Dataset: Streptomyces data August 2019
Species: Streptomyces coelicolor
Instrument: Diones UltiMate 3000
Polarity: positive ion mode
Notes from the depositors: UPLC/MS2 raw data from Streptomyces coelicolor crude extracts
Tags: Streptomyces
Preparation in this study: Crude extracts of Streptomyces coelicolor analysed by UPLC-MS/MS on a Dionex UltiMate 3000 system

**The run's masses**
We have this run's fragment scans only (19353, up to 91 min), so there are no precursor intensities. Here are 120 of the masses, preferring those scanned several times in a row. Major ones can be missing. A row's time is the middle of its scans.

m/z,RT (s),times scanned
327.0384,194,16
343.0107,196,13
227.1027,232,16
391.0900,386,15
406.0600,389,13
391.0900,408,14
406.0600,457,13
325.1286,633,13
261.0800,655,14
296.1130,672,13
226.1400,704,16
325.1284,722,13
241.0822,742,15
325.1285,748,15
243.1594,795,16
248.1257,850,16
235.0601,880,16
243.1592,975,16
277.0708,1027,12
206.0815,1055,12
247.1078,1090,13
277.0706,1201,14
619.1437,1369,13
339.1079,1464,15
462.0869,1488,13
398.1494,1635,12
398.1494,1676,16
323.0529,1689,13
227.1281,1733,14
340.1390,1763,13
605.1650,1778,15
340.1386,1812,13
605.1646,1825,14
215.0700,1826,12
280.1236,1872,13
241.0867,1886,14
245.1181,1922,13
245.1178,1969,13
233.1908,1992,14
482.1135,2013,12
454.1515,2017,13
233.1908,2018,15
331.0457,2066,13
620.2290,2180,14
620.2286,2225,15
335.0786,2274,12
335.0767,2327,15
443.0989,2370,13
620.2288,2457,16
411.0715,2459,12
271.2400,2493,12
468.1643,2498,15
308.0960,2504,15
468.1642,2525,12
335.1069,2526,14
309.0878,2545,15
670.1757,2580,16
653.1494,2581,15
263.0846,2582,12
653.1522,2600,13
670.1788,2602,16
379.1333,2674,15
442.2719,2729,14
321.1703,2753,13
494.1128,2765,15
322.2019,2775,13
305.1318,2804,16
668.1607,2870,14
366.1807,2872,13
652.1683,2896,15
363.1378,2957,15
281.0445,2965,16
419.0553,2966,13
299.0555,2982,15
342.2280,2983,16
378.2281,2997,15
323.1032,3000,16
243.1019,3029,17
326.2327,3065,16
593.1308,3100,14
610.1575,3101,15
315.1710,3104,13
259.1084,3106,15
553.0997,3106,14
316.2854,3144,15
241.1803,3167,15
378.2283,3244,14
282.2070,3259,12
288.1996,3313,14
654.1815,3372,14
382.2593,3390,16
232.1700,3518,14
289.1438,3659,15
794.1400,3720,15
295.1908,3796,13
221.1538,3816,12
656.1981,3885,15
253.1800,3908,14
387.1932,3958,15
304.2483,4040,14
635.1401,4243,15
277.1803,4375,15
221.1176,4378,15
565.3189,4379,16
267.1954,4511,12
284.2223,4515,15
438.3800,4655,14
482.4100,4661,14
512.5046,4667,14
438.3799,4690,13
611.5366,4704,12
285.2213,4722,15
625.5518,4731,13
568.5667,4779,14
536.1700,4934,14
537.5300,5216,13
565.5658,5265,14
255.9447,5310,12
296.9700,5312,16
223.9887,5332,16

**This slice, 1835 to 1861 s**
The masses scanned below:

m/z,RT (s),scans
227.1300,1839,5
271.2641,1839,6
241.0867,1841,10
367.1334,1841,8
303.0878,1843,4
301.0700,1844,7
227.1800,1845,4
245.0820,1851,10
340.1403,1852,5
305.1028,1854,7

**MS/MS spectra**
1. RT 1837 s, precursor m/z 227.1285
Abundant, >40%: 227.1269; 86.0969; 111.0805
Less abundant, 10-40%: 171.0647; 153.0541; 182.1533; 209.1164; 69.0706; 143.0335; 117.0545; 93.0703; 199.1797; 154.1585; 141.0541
Mass differences fit H2O to 209.1164, C4H8 to 171.0647. Fragments with one fitting formula: 117.0545 C5H9O3+, 111.0805 C7H11O+, 93.0703 C7H9+, 86.0969 C5H12N+, 69.0706 C5H9+. Possible markers: 86.0969 (leucine or isoleucine immonium).

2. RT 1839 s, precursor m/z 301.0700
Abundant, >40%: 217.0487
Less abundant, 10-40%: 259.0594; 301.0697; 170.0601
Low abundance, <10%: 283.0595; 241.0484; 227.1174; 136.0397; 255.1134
Composition C16H13O6+; not identified further. This scan alone may not settle the call.
Annotated peaks: 217.0487 C12H9O4+ loss of C4H4O2; 241.0484 C14H9O4+ loss of C2H4O2; 259.0594 C14H11O5+ loss of C2H2O; 283.0595 C16H11O5+ loss of H2O; 301.0697 C16H13O6+ (precursor)

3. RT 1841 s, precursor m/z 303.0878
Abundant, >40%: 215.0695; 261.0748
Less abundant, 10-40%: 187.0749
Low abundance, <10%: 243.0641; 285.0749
C16H15O6+; most likely C16H14O6 as [M+H]+. No structure assigned.
Annotated peaks: 187.0749 C12H11O2+; 215.0695 C13H11O3+ loss of C3H4O3; 243.0641 C14H11O4+ loss of C2H4O2; 261.0748 C14H13O5+ loss of C2H2O; 285.0749 C16H13O5+ loss of H2O

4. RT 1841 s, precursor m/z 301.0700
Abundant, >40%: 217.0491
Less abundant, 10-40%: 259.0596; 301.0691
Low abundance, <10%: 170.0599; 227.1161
Composition C16H13O6+; not identified further.
Annotated peaks: 217.0491 C12H9O4+ loss of C4H4O2; 259.0596 C14H11O5+ loss of C2H2O; 301.0691 C16H13O6+ (precursor)

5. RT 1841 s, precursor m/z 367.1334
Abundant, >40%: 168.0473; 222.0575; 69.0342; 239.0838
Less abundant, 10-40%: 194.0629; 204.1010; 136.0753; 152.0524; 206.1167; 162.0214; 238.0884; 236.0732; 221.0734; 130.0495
C17H23N2O5S+; most likely C17H22N2O5S as [M+H]+. No structure assigned. Likely class: Carboxylic acids and derivatives.
Annotated peaks: 69.0342 C4H5O+; 130.0495 C5H8NO3+; 136.0753 C8H10NO+; 152.0524 C8H10NS+; 162.0214 C5H8NO3S+; 168.0473 C8H10NOS+; 194.0629 C10H12NOS+; 204.1010 C12H14NO2+; 206.1167 C12H16NO2+; 221.0734 C11H13N2OS+; 222.0575 C11H12NO2S+; 236.0732 C12H14NO2S+; 238.0884 C12H16NO2S+; 239.0838 C11H15N2O2S+

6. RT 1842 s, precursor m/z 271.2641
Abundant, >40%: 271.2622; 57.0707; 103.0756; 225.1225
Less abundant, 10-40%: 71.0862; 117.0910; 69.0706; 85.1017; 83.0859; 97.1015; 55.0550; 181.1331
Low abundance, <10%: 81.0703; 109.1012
C17H35O2+; most likely C17H34O2 as [M+H]+. No structure assigned.
Annotated peaks: 55.0550 C4H7+; 57.0707 C4H9+; 69.0706 C5H9+; 71.0862 C5H11+; 81.0703 C6H9+; 83.0859 C6H11+; 85.1017 C6H13+; 97.1015 C7H13+; 103.0756 C5H11O2+; 109.1012 C8H13+; 117.0910 C6H13O2+; 271.2622 C17H35O2+ (precursor)
Candidates for C17H34O2 [M+H]+, with the chance of each: 0.37 Methyl hexadecanoate, CCCCCCCCCCCCCCCC(=O)OC; 0.63 not listed

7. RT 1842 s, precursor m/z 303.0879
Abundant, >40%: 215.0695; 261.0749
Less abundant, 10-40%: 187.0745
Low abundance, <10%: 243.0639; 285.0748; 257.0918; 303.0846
C16H15O6+; most likely C16H14O6 as [M+H]+. No structure assigned.
Annotated peaks: 187.0745 C12H11O2+; 215.0695 C13H11O3+ loss of C3H4O3; 243.0639 C14H11O4+ loss of C2H4O2; 261.0749 C14H13O5+ loss of C2H2O; 285.0748 C16H13O5+ loss of H2O; 303.0846 C16H15O6+ (precursor)

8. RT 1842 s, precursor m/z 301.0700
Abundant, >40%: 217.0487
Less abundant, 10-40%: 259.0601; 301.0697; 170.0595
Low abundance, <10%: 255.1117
Composition C16H13O6+; not identified further.
Annotated peaks: 217.0487 C12H9O4+ loss of C4H4O2; 259.0601 C14H11O5+ loss of C2H2O; 301.0697 C16H13O6+ (precursor)

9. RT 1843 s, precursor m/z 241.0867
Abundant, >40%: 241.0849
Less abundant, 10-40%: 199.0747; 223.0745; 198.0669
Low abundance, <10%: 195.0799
C15H13O3+; most likely C15H12O3 as [M+H]+. No structure assigned.
Annotated peaks: 195.0799 C14H11O+ loss of CH2O2; 198.0669 C13H10O2+•; 199.0747 C13H11O2+ loss of C2H2O; 223.0745 C15H11O2+ loss of H2O; 241.0849 C15H13O3+ (precursor)

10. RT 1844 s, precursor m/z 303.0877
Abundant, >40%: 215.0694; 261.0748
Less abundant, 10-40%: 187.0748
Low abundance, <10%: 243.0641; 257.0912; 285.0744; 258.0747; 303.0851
C16H15O6+; most likely C16H14O6 as [M+H]+. No structure assigned.
Annotated peaks: 187.0748 C12H11O2+; 215.0694 C13H11O3+ loss of C3H4O3; 243.0641 C14H11O4+ loss of C2H4O2; 261.0748 C14H13O5+ loss of C2H2O; 285.0744 C16H13O5+ loss of H2O; 303.0851 C16H15O6+ (precursor)

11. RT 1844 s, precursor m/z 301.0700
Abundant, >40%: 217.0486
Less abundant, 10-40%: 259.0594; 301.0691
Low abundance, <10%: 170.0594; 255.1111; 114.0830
Composition C16H13O6+; not identified further.
Annotated peaks: 217.0486 C12H9O4+ loss of C4H4O2; 259.0594 C14H11O5+ loss of C2H2O; 301.0691 C16H13O6+ (precursor)

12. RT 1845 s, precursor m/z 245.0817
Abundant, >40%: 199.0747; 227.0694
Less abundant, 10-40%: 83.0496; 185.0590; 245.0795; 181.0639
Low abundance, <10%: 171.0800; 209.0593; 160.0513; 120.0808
C14H13O4+; most likely C14H12O4 as [M+H]+. No structure assigned.
Annotated peaks: 83.0496 C5H7O+; 171.0800 C12H11O+ loss of C2H2O3; 181.0639 C13H9O+ loss of CH2O2 + H2O; 185.0590 C12H9O2+ loss of C2H4O2; 199.0747 C13H11O2+ loss of CH2O2; 209.0593 C14H9O2+ loss of 2 H2O; 227.0694 C14H11O3+ loss of H2O; 245.0795 C14H13O4+ (precursor)

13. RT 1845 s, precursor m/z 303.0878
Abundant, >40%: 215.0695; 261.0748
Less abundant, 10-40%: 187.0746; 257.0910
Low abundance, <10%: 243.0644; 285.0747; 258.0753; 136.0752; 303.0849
C16H15O6+; most likely C16H14O6 as [M+H]+. No structure assigned.
Annotated peaks: 187.0746 C12H11O2+; 215.0695 C13H11O3+ loss of C3H4O3; 243.0644 C14H11O4+ loss of C2H4O2; 261.0748 C14H13O5+ loss of C2H2O; 285.0747 C16H13O5+ loss of H2O; 303.0849 C16H15O6+ (precursor)

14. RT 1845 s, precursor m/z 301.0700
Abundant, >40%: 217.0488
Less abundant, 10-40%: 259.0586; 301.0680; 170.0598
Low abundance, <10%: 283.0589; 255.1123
Composition C16H13O6+; not identified further.
Annotated peaks: 217.0488 C12H9O4+ loss of C4H4O2; 259.0586 C14H11O5+ loss of C2H2O; 283.0589 C16H11O5+ loss of H2O; 301.0680 C16H13O6+ (precursor)

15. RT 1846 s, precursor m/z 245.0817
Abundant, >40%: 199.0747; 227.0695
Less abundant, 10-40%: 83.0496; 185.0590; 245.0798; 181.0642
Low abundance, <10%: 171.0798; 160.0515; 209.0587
Composition C14H13O4+; not identified further.
Annotated peaks: 83.0496 C5H7O+; 171.0798 C12H11O+ loss of C2H2O3; 181.0642 C13H9O+ loss of CH2O2 + H2O; 185.0590 C12H9O2+ loss of C2H4O2; 199.0747 C13H11O2+ loss of CH2O2; 209.0587 C14H9O2+ loss of 2 H2O; 227.0695 C14H11O3+ loss of H2O; 245.0798 C14H13O4+ (precursor)

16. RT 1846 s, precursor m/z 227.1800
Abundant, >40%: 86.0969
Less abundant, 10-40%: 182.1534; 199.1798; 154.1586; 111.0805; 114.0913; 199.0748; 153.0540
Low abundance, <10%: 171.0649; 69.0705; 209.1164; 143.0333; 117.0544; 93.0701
Fragments with one fitting formula: 69.0705 C5H9+.

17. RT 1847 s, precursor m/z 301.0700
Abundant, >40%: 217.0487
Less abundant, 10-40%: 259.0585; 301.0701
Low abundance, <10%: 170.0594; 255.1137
Composition C16H13O6+; not identified further.
Annotated peaks: 217.0487 C12H9O4+ loss of C4H4O2; 259.0585 C14H11O5+ loss of C2H2O; 301.0701 C16H13O6+ (precursor)

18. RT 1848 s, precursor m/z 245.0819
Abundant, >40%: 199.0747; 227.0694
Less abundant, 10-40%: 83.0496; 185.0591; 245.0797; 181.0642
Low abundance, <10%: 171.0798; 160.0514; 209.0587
Composition C14H13O4+; not identified further.
Annotated peaks: 83.0496 C5H7O+; 171.0798 C12H11O+ loss of C2H2O3; 181.0642 C13H9O+ loss of CH2O2 + H2O; 185.0591 C12H9O2+ loss of C2H4O2; 199.0747 C13H11O2+ loss of CH2O2; 209.0587 C14H9O2+ loss of 2 H2O; 227.0694 C14H11O3+ loss of H2O; 245.0797 C14H13O4+ (precursor)

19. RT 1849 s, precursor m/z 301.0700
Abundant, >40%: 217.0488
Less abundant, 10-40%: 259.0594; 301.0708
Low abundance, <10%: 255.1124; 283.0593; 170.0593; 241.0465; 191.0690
Composition C16H13O6+; not identified further.
Annotated peaks: 217.0488 C12H9O4+ loss of C4H4O2; 259.0594 C14H11O5+ loss of C2H2O; 283.0593 C16H11O5+ loss of H2O; 301.0708 C16H13O6+ (precursor)

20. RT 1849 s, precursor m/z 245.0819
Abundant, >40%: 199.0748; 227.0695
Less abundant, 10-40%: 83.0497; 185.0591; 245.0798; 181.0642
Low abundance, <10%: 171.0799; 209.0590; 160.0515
Composition C14H13O4+; not identified further.
Annotated peaks: 83.0497 C5H7O+; 171.0799 C12H11O+ loss of C2H2O3; 181.0642 C13H9O+ loss of CH2O2 + H2O; 185.0591 C12H9O2+ loss of C2H4O2; 199.0748 C13H11O2+ loss of CH2O2; 209.0590 C14H9O2+ loss of 2 H2O; 227.0695 C14H11O3+ loss of H2O; 245.0798 C14H13O4+ (precursor)

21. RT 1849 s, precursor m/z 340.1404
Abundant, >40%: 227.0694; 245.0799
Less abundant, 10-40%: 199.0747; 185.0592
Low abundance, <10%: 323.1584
C16H22NO7+; most likely C16H18O7 as [M+NH4]+. No structure assigned.
Annotated peaks: 185.0592 C12H9O2+; 199.0747 C13H11O2+; 227.0694 C14H11O3+; 245.0799 C14H13O4+

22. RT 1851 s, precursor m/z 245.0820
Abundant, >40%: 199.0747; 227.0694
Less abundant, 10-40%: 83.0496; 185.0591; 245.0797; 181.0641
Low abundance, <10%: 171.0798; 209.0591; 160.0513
Composition C14H13O4+; not identified further.
Annotated peaks: 83.0496 C5H7O+; 171.0798 C12H11O+ loss of C2H2O3; 181.0641 C13H9O+ loss of CH2O2 + H2O; 185.0591 C12H9O2+ loss of C2H4O2; 199.0747 C13H11O2+ loss of CH2O2; 209.0591 C14H9O2+ loss of 2 H2O; 227.0694 C14H11O3+ loss of H2O; 245.0797 C14H13O4+ (precursor)

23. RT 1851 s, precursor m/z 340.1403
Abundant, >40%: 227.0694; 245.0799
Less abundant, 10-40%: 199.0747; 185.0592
C16H22NO7+; most likely C16H18O7 as [M+NH4]+. No structure assigned.
Annotated peaks: 185.0592 C12H9O2+; 199.0747 C13H11O2+; 227.0694 C14H11O3+; 245.0799 C14H13O4+

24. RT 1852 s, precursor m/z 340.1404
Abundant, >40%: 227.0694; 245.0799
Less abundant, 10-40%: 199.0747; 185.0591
C16H22NO7+; most likely C16H18O7 as [M+NH4]+. No structure assigned.
Annotated peaks: 185.0591 C12H9O2+; 199.0747 C13H11O2+; 227.0694 C14H11O3+; 245.0799 C14H13O4+

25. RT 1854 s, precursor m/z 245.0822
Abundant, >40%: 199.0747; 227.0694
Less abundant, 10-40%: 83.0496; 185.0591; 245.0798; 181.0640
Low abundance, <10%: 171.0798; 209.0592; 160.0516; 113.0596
Composition C14H13O4+; not identified further.
Annotated peaks: 83.0496 C5H7O+; 113.0596 C6H9O2+; 171.0798 C12H11O+ loss of C2H2O3; 181.0640 C13H9O+ loss of CH2O2 + H2O; 185.0591 C12H9O2+ loss of C2H4O2; 199.0747 C13H11O2+ loss of CH2O2; 209.0592 C14H9O2+ loss of 2 H2O; 227.0694 C14H11O3+ loss of H2O; 245.0798 C14H13O4+ (precursor)

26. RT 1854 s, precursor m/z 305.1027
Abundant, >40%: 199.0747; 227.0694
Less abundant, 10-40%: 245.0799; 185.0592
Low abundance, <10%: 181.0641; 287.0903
C16H17O6+; most likely C16H16O6 as [M+H]+. No structure assigned.
Annotated peaks: 181.0641 C13H9O+; 185.0592 C12H9O2+; 199.0747 C13H11O2+; 227.0694 C14H11O3+ loss of C2H6O3; 245.0799 C14H13O4+ loss of C2H4O2; 287.0903 C16H15O5+ loss of H2O

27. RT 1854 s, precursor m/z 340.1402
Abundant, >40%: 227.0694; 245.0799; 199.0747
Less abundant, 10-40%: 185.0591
C16H22NO7+; most likely C16H18O7 as [M+NH4]+. No structure assigned.
Annotated peaks: 185.0591 C12H9O2+; 199.0747 C13H11O2+; 227.0694 C14H11O3+; 245.0799 C14H13O4+

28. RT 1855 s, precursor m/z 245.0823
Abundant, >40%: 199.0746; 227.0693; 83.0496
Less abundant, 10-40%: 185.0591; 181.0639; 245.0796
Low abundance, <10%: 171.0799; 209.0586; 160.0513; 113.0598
Composition C14H13O4+; not identified further.
Annotated peaks: 83.0496 C5H7O+; 113.0598 C6H9O2+; 171.0799 C12H11O+ loss of C2H2O3; 181.0639 C13H9O+ loss of CH2O2 + H2O; 185.0591 C12H9O2+ loss of C2H4O2; 199.0746 C13H11O2+ loss of CH2O2; 209.0586 C14H9O2+ loss of 2 H2O; 227.0693 C14H11O3+ loss of H2O; 245.0796 C14H13O4+ (precursor)

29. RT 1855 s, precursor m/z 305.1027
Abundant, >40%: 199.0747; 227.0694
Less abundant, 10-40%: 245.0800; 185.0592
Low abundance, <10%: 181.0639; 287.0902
C16H17O6+; most likely C16H16O6 as [M+H]+. No structure assigned.
Annotated peaks: 181.0639 C13H9O+; 185.0592 C12H9O2+; 199.0747 C13H11O2+; 227.0694 C14H11O3+ loss of C2H6O3; 245.0800 C14H13O4+ loss of C2H4O2; 287.0902 C16H15O5+ loss of H2O

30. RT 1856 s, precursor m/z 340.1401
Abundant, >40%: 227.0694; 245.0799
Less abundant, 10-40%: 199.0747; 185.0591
C16H22NO7+; most likely C16H18O7 as [M+NH4]+. No structure assigned.
Annotated peaks: 185.0591 C12H9O2+; 199.0747 C13H11O2+; 227.0694 C14H11O3+; 245.0799 C14H13O4+

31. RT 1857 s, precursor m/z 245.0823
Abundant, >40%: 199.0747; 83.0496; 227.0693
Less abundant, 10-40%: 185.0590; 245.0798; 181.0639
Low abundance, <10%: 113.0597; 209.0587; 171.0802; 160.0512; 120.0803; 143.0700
Composition C14H13O4+; not identified further.
Annotated peaks: 83.0496 C5H7O+; 113.0597 C6H9O2+; 171.0802 C12H11O+ loss of C2H2O3; 181.0639 C13H9O+ loss of CH2O2 + H2O; 185.0590 C12H9O2+ loss of C2H4O2; 199.0747 C13H11O2+ loss of CH2O2; 209.0587 C14H9O2+ loss of 2 H2O; 227.0693 C14H11O3+ loss of H2O; 245.0798 C14H13O4+ (precursor)

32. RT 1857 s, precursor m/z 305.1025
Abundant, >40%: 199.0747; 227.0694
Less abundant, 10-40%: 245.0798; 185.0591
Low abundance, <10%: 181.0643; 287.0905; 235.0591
C16H17O6+; most likely C16H16O6 as [M+H]+. No structure assigned.
Annotated peaks: 181.0643 C13H9O+; 185.0591 C12H9O2+; 199.0747 C13H11O2+; 227.0694 C14H11O3+ loss of C2H6O3; 235.0591 C12H11O5+ loss of C4H6O; 245.0798 C14H13O4+ loss of C2H4O2; 287.0905 C16H15O5+ loss of H2O

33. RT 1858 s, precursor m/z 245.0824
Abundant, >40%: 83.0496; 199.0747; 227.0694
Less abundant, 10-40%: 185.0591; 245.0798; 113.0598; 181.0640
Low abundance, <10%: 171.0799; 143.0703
C14H13O4+; most likely C14H12O4 as [M+H]+. No structure assigned.
Annotated peaks: 83.0496 C5H7O+; 113.0598 C6H9O2+; 171.0799 C12H11O+ loss of C2H2O3; 181.0640 C13H9O+ loss of CH2O2 + H2O; 185.0591 C12H9O2+ loss of C2H4O2; 199.0747 C13H11O2+ loss of CH2O2; 227.0694 C14H11O3+ loss of H2O; 245.0798 C14H13O4+ (precursor)
Candidates for C14H12O4 [M+H]+, with the chance of each: 0.28 piceatannol, Oc1cc(O)cc(C=Cc2ccc(O)c(O)c2)c1; 0.03 3,6,9-trihydroxy-3,4-dihydro-2H-anthracen-1-one, O=C1CC(O)Cc2cc3cc(O)ccc3c(O)c21; 0.69 not listed

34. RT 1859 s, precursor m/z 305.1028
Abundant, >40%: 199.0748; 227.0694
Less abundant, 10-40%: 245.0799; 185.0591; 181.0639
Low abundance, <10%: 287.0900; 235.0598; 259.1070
C16H17O6+; most likely C16H16O6 as [M+H]+. No structure assigned.
Annotated peaks: 181.0639 C13H9O+; 185.0591 C12H9O2+; 199.0748 C13H11O2+; 227.0694 C14H11O3+ loss of C2H6O3; 235.0598 C12H11O5+ loss of C4H6O; 245.0799 C14H13O4+ loss of C2H4O2; 287.0900 C16H15O5+ loss of H2O

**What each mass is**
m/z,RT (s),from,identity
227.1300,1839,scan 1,unknown
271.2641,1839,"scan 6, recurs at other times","probably C17H34O2 [M+H]+ (perhaps background, or a peak's tail)"
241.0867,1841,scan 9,probably C15H12O3 [M+H]+
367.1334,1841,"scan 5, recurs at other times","probably C17H22N2O5S [M+H]+ (perhaps background, or a peak's tail)"
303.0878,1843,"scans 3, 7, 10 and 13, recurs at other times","probably C16H14O6 [M+H]+ (perhaps background, or a peak's tail)"
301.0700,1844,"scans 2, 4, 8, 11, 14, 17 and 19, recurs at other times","probably C16H13O6+ (perhaps background, or a peak's tail)"
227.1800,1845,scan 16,unknown
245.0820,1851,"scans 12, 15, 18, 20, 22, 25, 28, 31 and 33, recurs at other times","probably C14H12O4 [M+H]+ (perhaps background, or a peak's tail)"
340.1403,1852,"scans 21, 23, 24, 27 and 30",probably C16H18O7 [M+NH4]+
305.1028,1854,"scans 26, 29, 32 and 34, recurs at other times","probably C16H16O6 [M+H]+ (perhaps background, or a peak's tail)"